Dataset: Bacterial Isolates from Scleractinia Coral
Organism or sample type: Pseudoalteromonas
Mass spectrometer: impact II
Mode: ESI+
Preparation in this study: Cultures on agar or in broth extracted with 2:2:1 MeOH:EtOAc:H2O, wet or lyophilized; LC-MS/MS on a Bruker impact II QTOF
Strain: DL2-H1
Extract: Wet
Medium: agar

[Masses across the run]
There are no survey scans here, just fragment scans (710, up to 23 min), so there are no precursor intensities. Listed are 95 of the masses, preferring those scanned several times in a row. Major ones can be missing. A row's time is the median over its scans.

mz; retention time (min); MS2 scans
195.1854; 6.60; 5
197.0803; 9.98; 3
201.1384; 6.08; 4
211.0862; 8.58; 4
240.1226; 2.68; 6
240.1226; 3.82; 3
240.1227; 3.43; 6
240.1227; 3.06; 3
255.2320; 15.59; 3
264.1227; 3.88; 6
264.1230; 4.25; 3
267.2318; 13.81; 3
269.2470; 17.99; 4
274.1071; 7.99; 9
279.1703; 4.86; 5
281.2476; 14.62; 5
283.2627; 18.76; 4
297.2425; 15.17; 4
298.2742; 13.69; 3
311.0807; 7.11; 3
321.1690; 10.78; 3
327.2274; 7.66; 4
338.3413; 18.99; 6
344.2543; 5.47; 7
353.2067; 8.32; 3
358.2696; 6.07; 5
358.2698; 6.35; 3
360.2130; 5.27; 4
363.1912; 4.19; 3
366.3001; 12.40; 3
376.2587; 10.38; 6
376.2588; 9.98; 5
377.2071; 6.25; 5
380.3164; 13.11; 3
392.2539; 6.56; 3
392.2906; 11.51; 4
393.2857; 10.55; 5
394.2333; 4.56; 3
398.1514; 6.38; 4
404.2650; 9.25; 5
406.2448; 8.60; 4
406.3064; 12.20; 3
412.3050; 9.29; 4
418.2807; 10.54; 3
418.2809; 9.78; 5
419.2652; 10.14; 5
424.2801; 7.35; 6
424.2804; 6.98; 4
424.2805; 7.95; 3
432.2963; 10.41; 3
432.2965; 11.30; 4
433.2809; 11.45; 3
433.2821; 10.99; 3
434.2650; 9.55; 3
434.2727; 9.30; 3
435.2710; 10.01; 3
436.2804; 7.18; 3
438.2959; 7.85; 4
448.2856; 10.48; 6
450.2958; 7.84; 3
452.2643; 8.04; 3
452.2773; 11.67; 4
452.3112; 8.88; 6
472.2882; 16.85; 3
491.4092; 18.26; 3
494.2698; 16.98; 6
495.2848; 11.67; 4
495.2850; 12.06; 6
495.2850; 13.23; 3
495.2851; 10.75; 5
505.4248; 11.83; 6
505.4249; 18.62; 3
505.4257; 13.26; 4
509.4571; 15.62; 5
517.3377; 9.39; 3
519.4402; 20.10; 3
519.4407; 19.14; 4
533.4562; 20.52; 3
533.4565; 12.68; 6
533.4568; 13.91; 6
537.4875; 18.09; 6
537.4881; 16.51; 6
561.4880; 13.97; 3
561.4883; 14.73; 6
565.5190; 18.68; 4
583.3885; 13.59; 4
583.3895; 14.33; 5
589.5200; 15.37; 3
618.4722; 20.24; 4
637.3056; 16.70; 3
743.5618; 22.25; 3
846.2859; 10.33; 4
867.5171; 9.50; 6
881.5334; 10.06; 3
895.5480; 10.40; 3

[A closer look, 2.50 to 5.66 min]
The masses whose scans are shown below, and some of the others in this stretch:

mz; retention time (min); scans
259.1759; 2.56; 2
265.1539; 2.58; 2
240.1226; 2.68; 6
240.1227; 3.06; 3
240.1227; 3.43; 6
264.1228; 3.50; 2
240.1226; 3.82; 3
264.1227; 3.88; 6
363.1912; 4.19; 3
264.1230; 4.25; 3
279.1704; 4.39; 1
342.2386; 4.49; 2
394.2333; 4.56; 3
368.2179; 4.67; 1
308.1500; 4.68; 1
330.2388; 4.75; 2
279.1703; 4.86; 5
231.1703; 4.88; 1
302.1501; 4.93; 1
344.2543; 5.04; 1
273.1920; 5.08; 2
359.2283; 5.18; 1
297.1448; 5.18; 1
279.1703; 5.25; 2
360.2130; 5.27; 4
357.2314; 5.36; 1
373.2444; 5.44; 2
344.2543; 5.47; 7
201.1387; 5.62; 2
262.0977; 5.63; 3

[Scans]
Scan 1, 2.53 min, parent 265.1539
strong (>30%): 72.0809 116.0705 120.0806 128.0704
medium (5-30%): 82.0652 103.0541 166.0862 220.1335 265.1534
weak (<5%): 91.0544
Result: Ion C14H21N2O3+, likely [M+H]+ of C14H20N2O3; structure open. Confidence 0.72.
Peak formulas, by exact mass:
m/z 265.1534 precursor
m/z 220.1335 C13H18NO2+
m/z 166.0862 C9H12NO2+
m/z 128.0704 C6H10NO2+
m/z 120.0806 C8H10N+
m/z 116.0705 C5H10NO2+
m/z 103.0541 C8H7+
m/z 91.0544 C7H7+
m/z 82.0652 C5H8N+
m/z 72.0809 C4H10N+

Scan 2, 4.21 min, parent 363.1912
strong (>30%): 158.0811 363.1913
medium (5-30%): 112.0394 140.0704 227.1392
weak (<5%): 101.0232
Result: Ion C19H27N2O5+, likely [M+H]+ of C19H26N2O5; structure open. Confidence 0.86.
Peak formulas, by exact mass:
m/z 363.1913 precursor
m/z 227.1392 C11H19N2O3+
m/z 158.0811 C7H12NO3+
m/z 140.0704 C7H10NO2+
m/z 112.0394 C5H6NO2+
m/z 101.0232 C4H5O3+

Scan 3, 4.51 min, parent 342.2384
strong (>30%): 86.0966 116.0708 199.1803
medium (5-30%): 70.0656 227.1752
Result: [M+H]+ of C17H31N3O4; a weak lead is Ile-Ile-Pro, CCC(C)C(N)C(=O)NC(C(=O)N1CCCC1C(=O)O)C(C)CC or something close to it. Confidence 0.53. Class: Carboxylic acids and derivatives.
Peak formulas, by exact mass:
m/z 227.1752 C12H23N2O2+
m/z 199.1803 C11H23N2O+
m/z 116.0708 C5H10NO2+
m/z 86.0966 C5H12N+
m/z 70.0656 C4H8N+
Ranked candidates for C17H31N3O4 [M+H]+:
25% Ile-Ile-Pro, CCC(C)C(N)C(=O)NC(C(=O)N1CCCC1C(=O)O)C(C)CC
8% Ile-Leu-Pro, CCC(C)C(N)C(=O)NC(CC(C)C)C(=O)N1CCCC1C(=O)O
5% Leu-Ile-Pro, CCC(C)C(NC(=O)C(N)CC(C)C)C(=O)N1CCCC1C(=O)O
5% Leu-Leu-Pro, CC(C)CC(N)C(=O)NC(CC(C)C)C(=O)N1CCCC1C(=O)O
57% not listed

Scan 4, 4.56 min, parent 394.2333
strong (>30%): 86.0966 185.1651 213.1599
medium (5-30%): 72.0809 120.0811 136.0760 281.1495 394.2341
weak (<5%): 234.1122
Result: [M+H]+ of C20H31N3O5; a weak lead is Leu-Val-Tyr, CC(C)CC(N)C(=O)NC(C(=O)NC(Cc1ccc(O)cc1)C(=O)O)C(C)C or something close to it. Confidence 0.52.
Peak formulas, by exact mass:
m/z 394.2341 precursor
m/z 281.1495 C14H21N2O4+
m/z 234.1122 C13H16NO3+
m/z 213.1599 C11H21N2O2+
m/z 185.1651 C10H21N2O+
m/z 136.0760 C8H10NO+
m/z 120.0811 C8H10N+
m/z 86.0966 C5H12N+
m/z 72.0809 C4H10N+
Ranked candidates for C20H31N3O5 [M+H]+:
41% Leu-Val-Tyr, CC(C)CC(N)C(=O)NC(C(=O)NC(Cc1ccc(O)cc1)C(=O)O)C(C)C
12% Ile-Val-Tyr, CCC(C)C(N)C(=O)NC(C(=O)NC(Cc1ccc(O)cc1)C(=O)O)C(C)C
47% not listed

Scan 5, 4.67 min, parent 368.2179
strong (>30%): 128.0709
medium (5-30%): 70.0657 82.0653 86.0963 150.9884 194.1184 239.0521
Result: By mass alone: 128.0709 C6H10NO2+, 86.0963 C5H12N+, 82.0653 C5H8N+, 70.0657 C4H8N+. Candidate ion formulas, none certain: C18H30N3O5+ 0.47. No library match.

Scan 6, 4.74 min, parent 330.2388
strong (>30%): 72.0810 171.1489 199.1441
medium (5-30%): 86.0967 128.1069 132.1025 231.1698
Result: Ion C16H32N3O4+, likely [M+H]+ of C16H31N3O4; structure open. Confidence 0.99.
Peak formulas, by exact mass:
m/z 231.1698 C11H23N2O3+
m/z 199.1441 C10H19N2O2+
m/z 171.1489 C9H19N2O+
m/z 132.1025 C6H14NO2+
m/z 128.1069 C7H14NO+
m/z 86.0967 C5H12N+
m/z 72.0810 C4H10N+
Ranked candidates for C16H31N3O4 [M+H]+:
29% Val-Val-Leu, CC(C)CC(NC(=O)C(NC(=O)C(N)C(C)C)C(C)C)C(=O)O
18% Val-Val-Ile, CCC(C)C(NC(=O)C(NC(=O)C(N)C(C)C)C(C)C)C(=O)O
53% not listed

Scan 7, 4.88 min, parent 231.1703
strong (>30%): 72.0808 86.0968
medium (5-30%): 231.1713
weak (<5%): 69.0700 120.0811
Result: [M+H]+ of C11H22N2O3; a weak lead is ValylIsoleucine, CCC(C)C(NC(=O)C(N)C(C)C)C(=O)O or something close to it. Confidence 0.55.
Peak formulas, by exact mass:
m/z 231.1713 precursor
m/z 120.0811 C8H10N+
m/z 86.0968 C5H12N+
m/z 72.0808 C4H10N+
m/z 69.0700 C5H9+

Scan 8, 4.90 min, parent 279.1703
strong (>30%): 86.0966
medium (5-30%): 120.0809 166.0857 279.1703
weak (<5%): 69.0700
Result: [M+H]+ of C15H22N2O3; probably H-Leu-Phe-OH, CC(C)CC(N)C(=O)NC(Cc1ccccc1)C(=O)O or a near isomer. Confidence 0.75.
Peak formulas, by exact mass:
m/z 279.1703 precursor
m/z 166.0857 C9H12NO2+
m/z 120.0809 C8H10N+
m/z 86.0966 C5H12N+
m/z 69.0700 C5H9+
Ranked candidates for C15H22N2O3 [M+H]+:
35% H-Leu-Phe-OH, CC(C)CC(N)C(=O)NC(Cc1ccccc1)C(=O)O
6% H-Ile-Phe, CCC(C)C(N)C(=O)NC(Cc1ccccc1)C(=O)O
59% not listed

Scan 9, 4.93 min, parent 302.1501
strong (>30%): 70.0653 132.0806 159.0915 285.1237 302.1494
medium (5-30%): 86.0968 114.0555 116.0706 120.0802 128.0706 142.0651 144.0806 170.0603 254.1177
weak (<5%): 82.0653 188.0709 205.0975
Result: [M+H]+ of C16H19N3O3; probably trp-pro, NC(Cc1c[nH]c2ccccc12)C(=O)N1CCCC1C(=O)O or a near isomer. Confidence 0.81.
Peak formulas, by exact mass:
m/z 302.1494 precursor
m/z 285.1237 C16H17N2O3+
m/z 205.0975 C11H13N2O2+
m/z 188.0709 C11H10NO2+
m/z 170.0603 C11H8NO+
m/z 159.0915 C10H11N2+
m/z 144.0806 C10H10N+
m/z 142.0651 C10H8N+
m/z 132.0806 C9H10N+
m/z 128.0706 C6H10NO2+
m/z 120.0802 C8H10N+
m/z 116.0706 C5H10NO2+
m/z 114.0555 C5H8NO2+
m/z 86.0968 C5H12N+
m/z 82.0653 C5H8N+
m/z 70.0653 C4H8N+

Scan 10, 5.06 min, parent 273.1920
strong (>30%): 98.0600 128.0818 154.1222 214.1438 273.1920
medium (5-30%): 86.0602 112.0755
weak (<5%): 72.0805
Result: Ion C12H25N4O3+, likely [M+H]+ of C12H24N4O3; structure open. Confidence 0.75.
Peak formulas, by exact mass:
m/z 273.1920 precursor
m/z 214.1438 C11H20NO3+
m/z 154.1222 C9H16NO+
m/z 128.0818 C5H10N3O+
m/z 112.0755 C6H10NO+
m/z 98.0600 C5H8NO+
m/z 86.0602 C4H8NO+
m/z 72.0805 C4H10N+
Ranked candidates for C12H24N4O3 [M+H]+:
15% COC(=O)C(CC(C)C)NC(=O)CCCN=C(N)N (in silico)
85% not listed

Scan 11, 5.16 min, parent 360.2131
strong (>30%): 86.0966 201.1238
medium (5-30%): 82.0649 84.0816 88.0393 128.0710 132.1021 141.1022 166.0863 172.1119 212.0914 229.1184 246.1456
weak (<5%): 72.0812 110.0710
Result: Ion C16H30N3O6+, likely [M+H]+ of C16H29N3O6; structure open. Confidence 0.94.
Peak formulas, by exact mass:
m/z 246.1456 C10H20N3O4+
m/z 229.1184 C10H17N2O4+
m/z 212.0914 C10H14NO4+
m/z 201.1238 C9H17N2O3+
m/z 172.1119 C12H14N+
m/z 166.0863 C9H12NO2+
m/z 141.1022 C7H13N2O+
m/z 132.1021 C6H14NO2+
m/z 128.0710 C6H10NO2+
m/z 110.0710 C5H8N3+
m/z 88.0393 C3H6NO2+
m/z 86.0966 C5H12N+
m/z 84.0816 C5H10N+
m/z 82.0649 C5H8N+
m/z 72.0812 C4H10N+
Ranked candidates for C16H29N3O6 [M+H]+:
13% Ile-Asp-Ile, CCC(C)C(N)C(=O)NC(CC(=O)O)C(=O)NC(C(=O)O)C(C)CC
8% Leu-Asp-Ile, CCC(C)C(NC(=O)C(CC(=O)O)NC(=O)C(N)CC(C)C)C(=O)O
6% Ile-Asp-Leu, CCC(C)C(N)C(=O)NC(CC(=O)O)C(=O)NC(CC(C)C)C(=O)O
6% Leu-Asp-Leu, CC(C)CC(N)C(=O)NC(CC(=O)O)C(=O)NC(CC(C)C)C(=O)O
67% not listed

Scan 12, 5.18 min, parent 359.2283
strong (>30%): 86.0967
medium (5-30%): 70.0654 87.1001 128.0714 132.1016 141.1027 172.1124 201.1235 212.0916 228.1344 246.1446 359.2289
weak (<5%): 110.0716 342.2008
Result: Tentative composition C16H31N4O5+. Confidence 0.87.
Peak formulas, by exact mass:
m/z 359.2289 precursor
m/z 342.2008 C16H28N3O5+
m/z 246.1446 C10H20N3O4+
m/z 228.1344 C10H18N3O3+
m/z 212.0916 C10H14NO4+
m/z 201.1235 C9H17N2O3+
m/z 172.1124 C12H14N+
m/z 141.1027 C7H13N2O+
m/z 132.1016 C6H14NO2+
m/z 128.0714 C6H10NO2+
m/z 110.0716 C5H8N3+
m/z 86.0967 C5H12N+
m/z 70.0654 C4H8N+
Ranked candidates for C16H30N4O5 [M+H]+:
13% Leu-Asn-Ile, CCC(C)C(NC(=O)C(CC(N)=O)NC(=O)C(N)CC(C)C)C(=O)O
11% Leu-Asn-Leu, CC(C)CC(N)C(=O)NC(CC(N)=O)C(=O)NC(CC(C)C)C(=O)O
10% Ile-Asn-Ile, CCC(C)C(N)C(=O)NC(CC(N)=O)C(=O)NC(C(=O)O)C(C)CC
10% Ile-Asn-Leu, CCC(C)C(N)C(=O)NC(CC(N)=O)C(=O)NC(CC(C)C)C(=O)O
4% Asn-Ile-Leu, CCC(C)C(NC(=O)C(N)CC(N)=O)C(=O)NC(CC(C)C)C(=O)O
52% not listed

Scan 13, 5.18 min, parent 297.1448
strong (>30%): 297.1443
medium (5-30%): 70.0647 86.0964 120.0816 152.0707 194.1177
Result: Ion C14H21N2O5+, likely [M+H]+ of C14H20N2O5; structure open. Confidence 0.88.
Peak formulas, by exact mass:
m/z 297.1443 precursor
m/z 194.1177 C11H16NO2+
m/z 152.0707 C8H10NO2+
m/z 120.0816 C8H10N+
m/z 86.0964 C5H12N+
m/z 70.0647 C4H8N+

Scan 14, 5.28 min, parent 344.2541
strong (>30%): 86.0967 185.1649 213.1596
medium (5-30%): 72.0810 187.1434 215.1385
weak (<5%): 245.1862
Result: Ion C17H34N3O4+, likely [M+H]+ of C17H33N3O4; structure open. Confidence 0.97. Class: Polypeptides.
Peak formulas, by exact mass:
m/z 245.1862 C12H25N2O3+
m/z 215.1385 C10H19N2O3+
m/z 213.1596 C11H21N2O2+
m/z 187.1434 C9H19N2O2+
m/z 185.1649 C10H21N2O+
m/z 86.0967 C5H12N+
m/z 72.0810 C4H10N+
Ranked candidates for C17H33N3O4 [M+H]+:
6% Val-Ile-Ile, CCC(C)C(NC(=O)C(NC(=O)C(N)C(C)C)C(C)CC)C(=O)O
4% Val-Ile-Leu, CCC(C)C(NC(=O)C(N)C(C)C)C(=O)NC(CC(C)C)C(=O)O
3% Val-Leu-Ile, CCC(C)C(NC(=O)C(CC(C)C)NC(=O)C(N)C(C)C)C(=O)O
87% not listed

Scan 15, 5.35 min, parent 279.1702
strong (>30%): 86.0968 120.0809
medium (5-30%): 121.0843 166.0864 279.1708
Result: [M+H]+ of C15H22N2O3; probably H-Leu-Phe-OH, CC(C)CC(N)C(=O)NC(Cc1ccccc1)C(=O)O or a near isomer. Confidence 0.75. Class: Carboxylic acids and derivatives.
Peak formulas, by exact mass:
m/z 279.1708 precursor
m/z 166.0864 C9H12NO2+
m/z 120.0809 C8H10N+
m/z 86.0968 C5H12N+
Ranked candidates for C15H22N2O3 [M+H]+:
26% H-Leu-Phe-OH, CC(C)CC(N)C(=O)NC(Cc1ccccc1)C(=O)O
6% H-Ile-Phe, CCC(C)C(N)C(=O)NC(Cc1ccccc1)C(=O)O
68% not listed

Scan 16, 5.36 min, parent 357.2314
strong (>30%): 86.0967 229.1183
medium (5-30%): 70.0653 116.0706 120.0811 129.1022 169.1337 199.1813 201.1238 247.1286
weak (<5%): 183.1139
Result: By mass alone: 120.0811 C8H10N+, 116.0706 C5H10NO2+, 86.0967 C5H12N+, 70.0653 C4H8N+. No confident formula. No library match.

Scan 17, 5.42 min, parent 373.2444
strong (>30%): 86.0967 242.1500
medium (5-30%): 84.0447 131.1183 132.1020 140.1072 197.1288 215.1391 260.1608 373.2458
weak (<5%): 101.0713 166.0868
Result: [M+H]+ of C17H32N4O5; a weak lead is Gln-Leu-Ile, CCC(C)C(NC(=O)C(CC(C)C)NC(=O)C(N)CCC(N)=O)C(=O)O or something close to it. Confidence 0.51.
Peak formulas, by exact mass:
m/z 373.2458 precursor
m/z 260.1608 C11H22N3O4+
m/z 242.1500 C11H20N3O3+
m/z 215.1391 C10H19N2O3+
m/z 197.1288 C10H17N2O2+
m/z 166.0868 C9H12NO2+
m/z 140.1072 C8H14NO+
m/z 132.1020 C6H14NO2+
m/z 131.1183 C6H15N2O+
m/z 101.0713 C4H9N2O+
m/z 86.0967 C5H12N+
m/z 84.0447 C4H6NO+

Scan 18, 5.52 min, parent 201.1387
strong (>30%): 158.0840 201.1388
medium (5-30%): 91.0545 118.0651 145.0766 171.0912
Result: Ion C13H17N2+, likely [M+H]+ of C13H16N2; structure open. Confidence 0.98. Class: Azoles.
Peak formulas, by exact mass:
m/z 201.1388 precursor
m/z 171.0912 C11H11N2+
m/z 158.0840 C10H10N2+•
m/z 145.0766 C9H9N2+
m/z 118.0651 C8H8N+
m/z 91.0545 C7H7+
Ranked candidates for C13H16N2 [M+H]+:
46% 2-butyl-5-phenyl-1H-imidazole, CCCCc1ncc(-c2ccccc2)[nH]1
4% 2-(2-methylpropyl)-5-phenyl-1H-imidazole, CC(C)Cc1ncc(-c2ccccc2)[nH]1
3% 2-butan-2-yl-5-phenyl-1H-imidazole, CCC(C)c1ncc(-c2ccccc2)[nH]1
47% not listed

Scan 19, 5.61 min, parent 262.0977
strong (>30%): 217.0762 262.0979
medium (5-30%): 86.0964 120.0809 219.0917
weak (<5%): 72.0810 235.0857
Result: [M+H]+ of C16H11N3O; best candidate, uncertain: 10H-indolo[3,2-b]quinoline-11-carboxamide, NC(=O)c1c2ccccc2nc2c1[nH]c1ccccc12. Confidence 0.62.
Peak formulas, by exact mass:
m/z 262.0979 precursor
m/z 235.0857 C15H11N2O+
m/z 219.0917 C15H11N2+
m/z 217.0762 C15H9N2+
Ranked candidates for C16H11N3O [M+H]+:
62% 10H-indolo[3,2-b]quinoline-11-carboxamide, NC(=O)c1c2ccccc2nc2c1[nH]c1ccccc12
38% not listed

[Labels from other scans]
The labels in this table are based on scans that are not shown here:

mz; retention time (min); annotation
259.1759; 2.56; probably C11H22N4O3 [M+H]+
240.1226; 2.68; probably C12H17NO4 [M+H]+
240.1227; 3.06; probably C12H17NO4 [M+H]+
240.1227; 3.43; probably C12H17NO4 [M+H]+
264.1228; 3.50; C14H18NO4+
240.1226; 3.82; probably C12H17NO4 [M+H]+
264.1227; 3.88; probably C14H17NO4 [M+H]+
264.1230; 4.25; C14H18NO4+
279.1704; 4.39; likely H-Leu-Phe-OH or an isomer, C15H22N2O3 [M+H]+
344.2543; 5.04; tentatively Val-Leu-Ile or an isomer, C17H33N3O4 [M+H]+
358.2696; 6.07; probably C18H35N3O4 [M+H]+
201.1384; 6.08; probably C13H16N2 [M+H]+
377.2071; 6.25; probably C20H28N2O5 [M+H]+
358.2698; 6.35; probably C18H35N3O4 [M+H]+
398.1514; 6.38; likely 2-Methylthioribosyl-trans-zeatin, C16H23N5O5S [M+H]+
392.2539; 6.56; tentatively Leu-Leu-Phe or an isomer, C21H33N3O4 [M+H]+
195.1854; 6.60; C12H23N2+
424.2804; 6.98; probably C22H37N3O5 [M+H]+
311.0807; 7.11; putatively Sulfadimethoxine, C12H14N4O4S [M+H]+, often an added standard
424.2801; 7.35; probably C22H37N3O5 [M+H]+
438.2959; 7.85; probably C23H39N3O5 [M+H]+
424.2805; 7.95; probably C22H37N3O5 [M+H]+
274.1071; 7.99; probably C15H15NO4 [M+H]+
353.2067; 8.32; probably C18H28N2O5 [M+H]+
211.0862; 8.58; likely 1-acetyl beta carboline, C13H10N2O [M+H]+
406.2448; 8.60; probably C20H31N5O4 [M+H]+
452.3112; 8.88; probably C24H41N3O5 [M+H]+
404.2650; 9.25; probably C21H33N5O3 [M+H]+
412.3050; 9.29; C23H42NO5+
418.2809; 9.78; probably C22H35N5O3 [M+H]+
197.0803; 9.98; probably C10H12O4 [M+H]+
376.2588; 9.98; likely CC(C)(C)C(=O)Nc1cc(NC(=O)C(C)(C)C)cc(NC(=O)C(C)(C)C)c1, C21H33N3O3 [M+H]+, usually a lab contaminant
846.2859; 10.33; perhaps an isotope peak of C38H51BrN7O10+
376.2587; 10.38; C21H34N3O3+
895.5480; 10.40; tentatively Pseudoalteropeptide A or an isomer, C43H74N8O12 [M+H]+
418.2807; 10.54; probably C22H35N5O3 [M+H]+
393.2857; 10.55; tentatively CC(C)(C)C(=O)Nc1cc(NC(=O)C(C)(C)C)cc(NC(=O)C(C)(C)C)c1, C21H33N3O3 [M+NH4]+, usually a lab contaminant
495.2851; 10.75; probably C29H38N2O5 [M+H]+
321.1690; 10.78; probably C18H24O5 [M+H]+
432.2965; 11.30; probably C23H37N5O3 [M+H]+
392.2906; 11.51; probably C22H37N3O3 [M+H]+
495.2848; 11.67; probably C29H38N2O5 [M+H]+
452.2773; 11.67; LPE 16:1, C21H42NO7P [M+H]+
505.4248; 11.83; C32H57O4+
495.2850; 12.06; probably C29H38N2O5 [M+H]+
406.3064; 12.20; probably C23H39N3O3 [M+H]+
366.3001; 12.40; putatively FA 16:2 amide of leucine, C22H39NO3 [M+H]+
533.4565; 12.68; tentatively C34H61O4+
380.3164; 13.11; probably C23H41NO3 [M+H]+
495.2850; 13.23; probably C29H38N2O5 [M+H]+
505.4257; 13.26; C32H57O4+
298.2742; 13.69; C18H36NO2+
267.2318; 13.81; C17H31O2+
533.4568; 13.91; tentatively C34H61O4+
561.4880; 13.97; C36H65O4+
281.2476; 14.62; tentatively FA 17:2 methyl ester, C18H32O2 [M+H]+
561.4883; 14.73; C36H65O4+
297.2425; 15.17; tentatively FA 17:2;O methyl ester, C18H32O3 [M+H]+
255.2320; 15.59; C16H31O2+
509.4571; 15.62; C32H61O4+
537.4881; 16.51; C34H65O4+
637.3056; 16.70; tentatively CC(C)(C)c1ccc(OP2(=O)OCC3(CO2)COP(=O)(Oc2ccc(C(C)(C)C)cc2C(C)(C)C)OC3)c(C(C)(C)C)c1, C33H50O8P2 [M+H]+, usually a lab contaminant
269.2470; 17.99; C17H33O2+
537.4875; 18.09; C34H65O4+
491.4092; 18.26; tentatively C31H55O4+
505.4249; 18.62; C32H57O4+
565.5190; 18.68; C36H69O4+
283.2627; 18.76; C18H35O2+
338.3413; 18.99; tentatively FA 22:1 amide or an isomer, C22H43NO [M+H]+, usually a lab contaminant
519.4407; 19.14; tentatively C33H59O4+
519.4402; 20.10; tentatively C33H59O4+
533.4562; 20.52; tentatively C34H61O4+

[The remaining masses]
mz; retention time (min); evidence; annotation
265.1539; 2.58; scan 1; probably C14H20N2O3 [M+H]+
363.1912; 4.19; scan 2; probably C19H26N2O5 [M+H]+
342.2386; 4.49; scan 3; tentatively Ile-Ile-Pro or an isomer, C17H31N3O4 [M+H]+
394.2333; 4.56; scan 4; tentatively Leu-Val-Tyr or an isomer, C20H31N3O5 [M+H]+
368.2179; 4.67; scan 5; unlabelled
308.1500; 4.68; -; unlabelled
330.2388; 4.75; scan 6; probably C16H31N3O4 [M+H]+
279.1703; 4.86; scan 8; likely H-Leu-Phe-OH or an isomer, C15H22N2O3 [M+H]+
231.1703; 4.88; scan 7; tentatively ValylIsoleucine or an isomer, C11H22N2O3 [M+H]+
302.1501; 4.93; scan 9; likely trp-pro or an isomer, C16H19N3O3 [M+H]+
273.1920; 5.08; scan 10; probably C12H24N4O3 [M+H]+
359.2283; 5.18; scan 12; tentatively C16H31N4O5+
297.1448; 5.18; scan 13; probably C14H20N2O5 [M+H]+
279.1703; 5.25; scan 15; likely H-Leu-Phe-OH or an isomer, C15H22N2O3 [M+H]+
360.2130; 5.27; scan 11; probably C16H29N3O6 [M+H]+
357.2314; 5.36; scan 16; unlabelled
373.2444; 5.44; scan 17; tentatively Gln-Leu-Ile or an isomer, C17H32N4O5 [M+H]+
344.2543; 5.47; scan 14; probably C17H33N3O4 [M+H]+
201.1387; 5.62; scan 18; probably C13H16N2 [M+H]+
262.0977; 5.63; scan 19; tentatively 10H-indolo[3,2-b]quinoline-11-carboxamide, C16H11N3O [M+H]+
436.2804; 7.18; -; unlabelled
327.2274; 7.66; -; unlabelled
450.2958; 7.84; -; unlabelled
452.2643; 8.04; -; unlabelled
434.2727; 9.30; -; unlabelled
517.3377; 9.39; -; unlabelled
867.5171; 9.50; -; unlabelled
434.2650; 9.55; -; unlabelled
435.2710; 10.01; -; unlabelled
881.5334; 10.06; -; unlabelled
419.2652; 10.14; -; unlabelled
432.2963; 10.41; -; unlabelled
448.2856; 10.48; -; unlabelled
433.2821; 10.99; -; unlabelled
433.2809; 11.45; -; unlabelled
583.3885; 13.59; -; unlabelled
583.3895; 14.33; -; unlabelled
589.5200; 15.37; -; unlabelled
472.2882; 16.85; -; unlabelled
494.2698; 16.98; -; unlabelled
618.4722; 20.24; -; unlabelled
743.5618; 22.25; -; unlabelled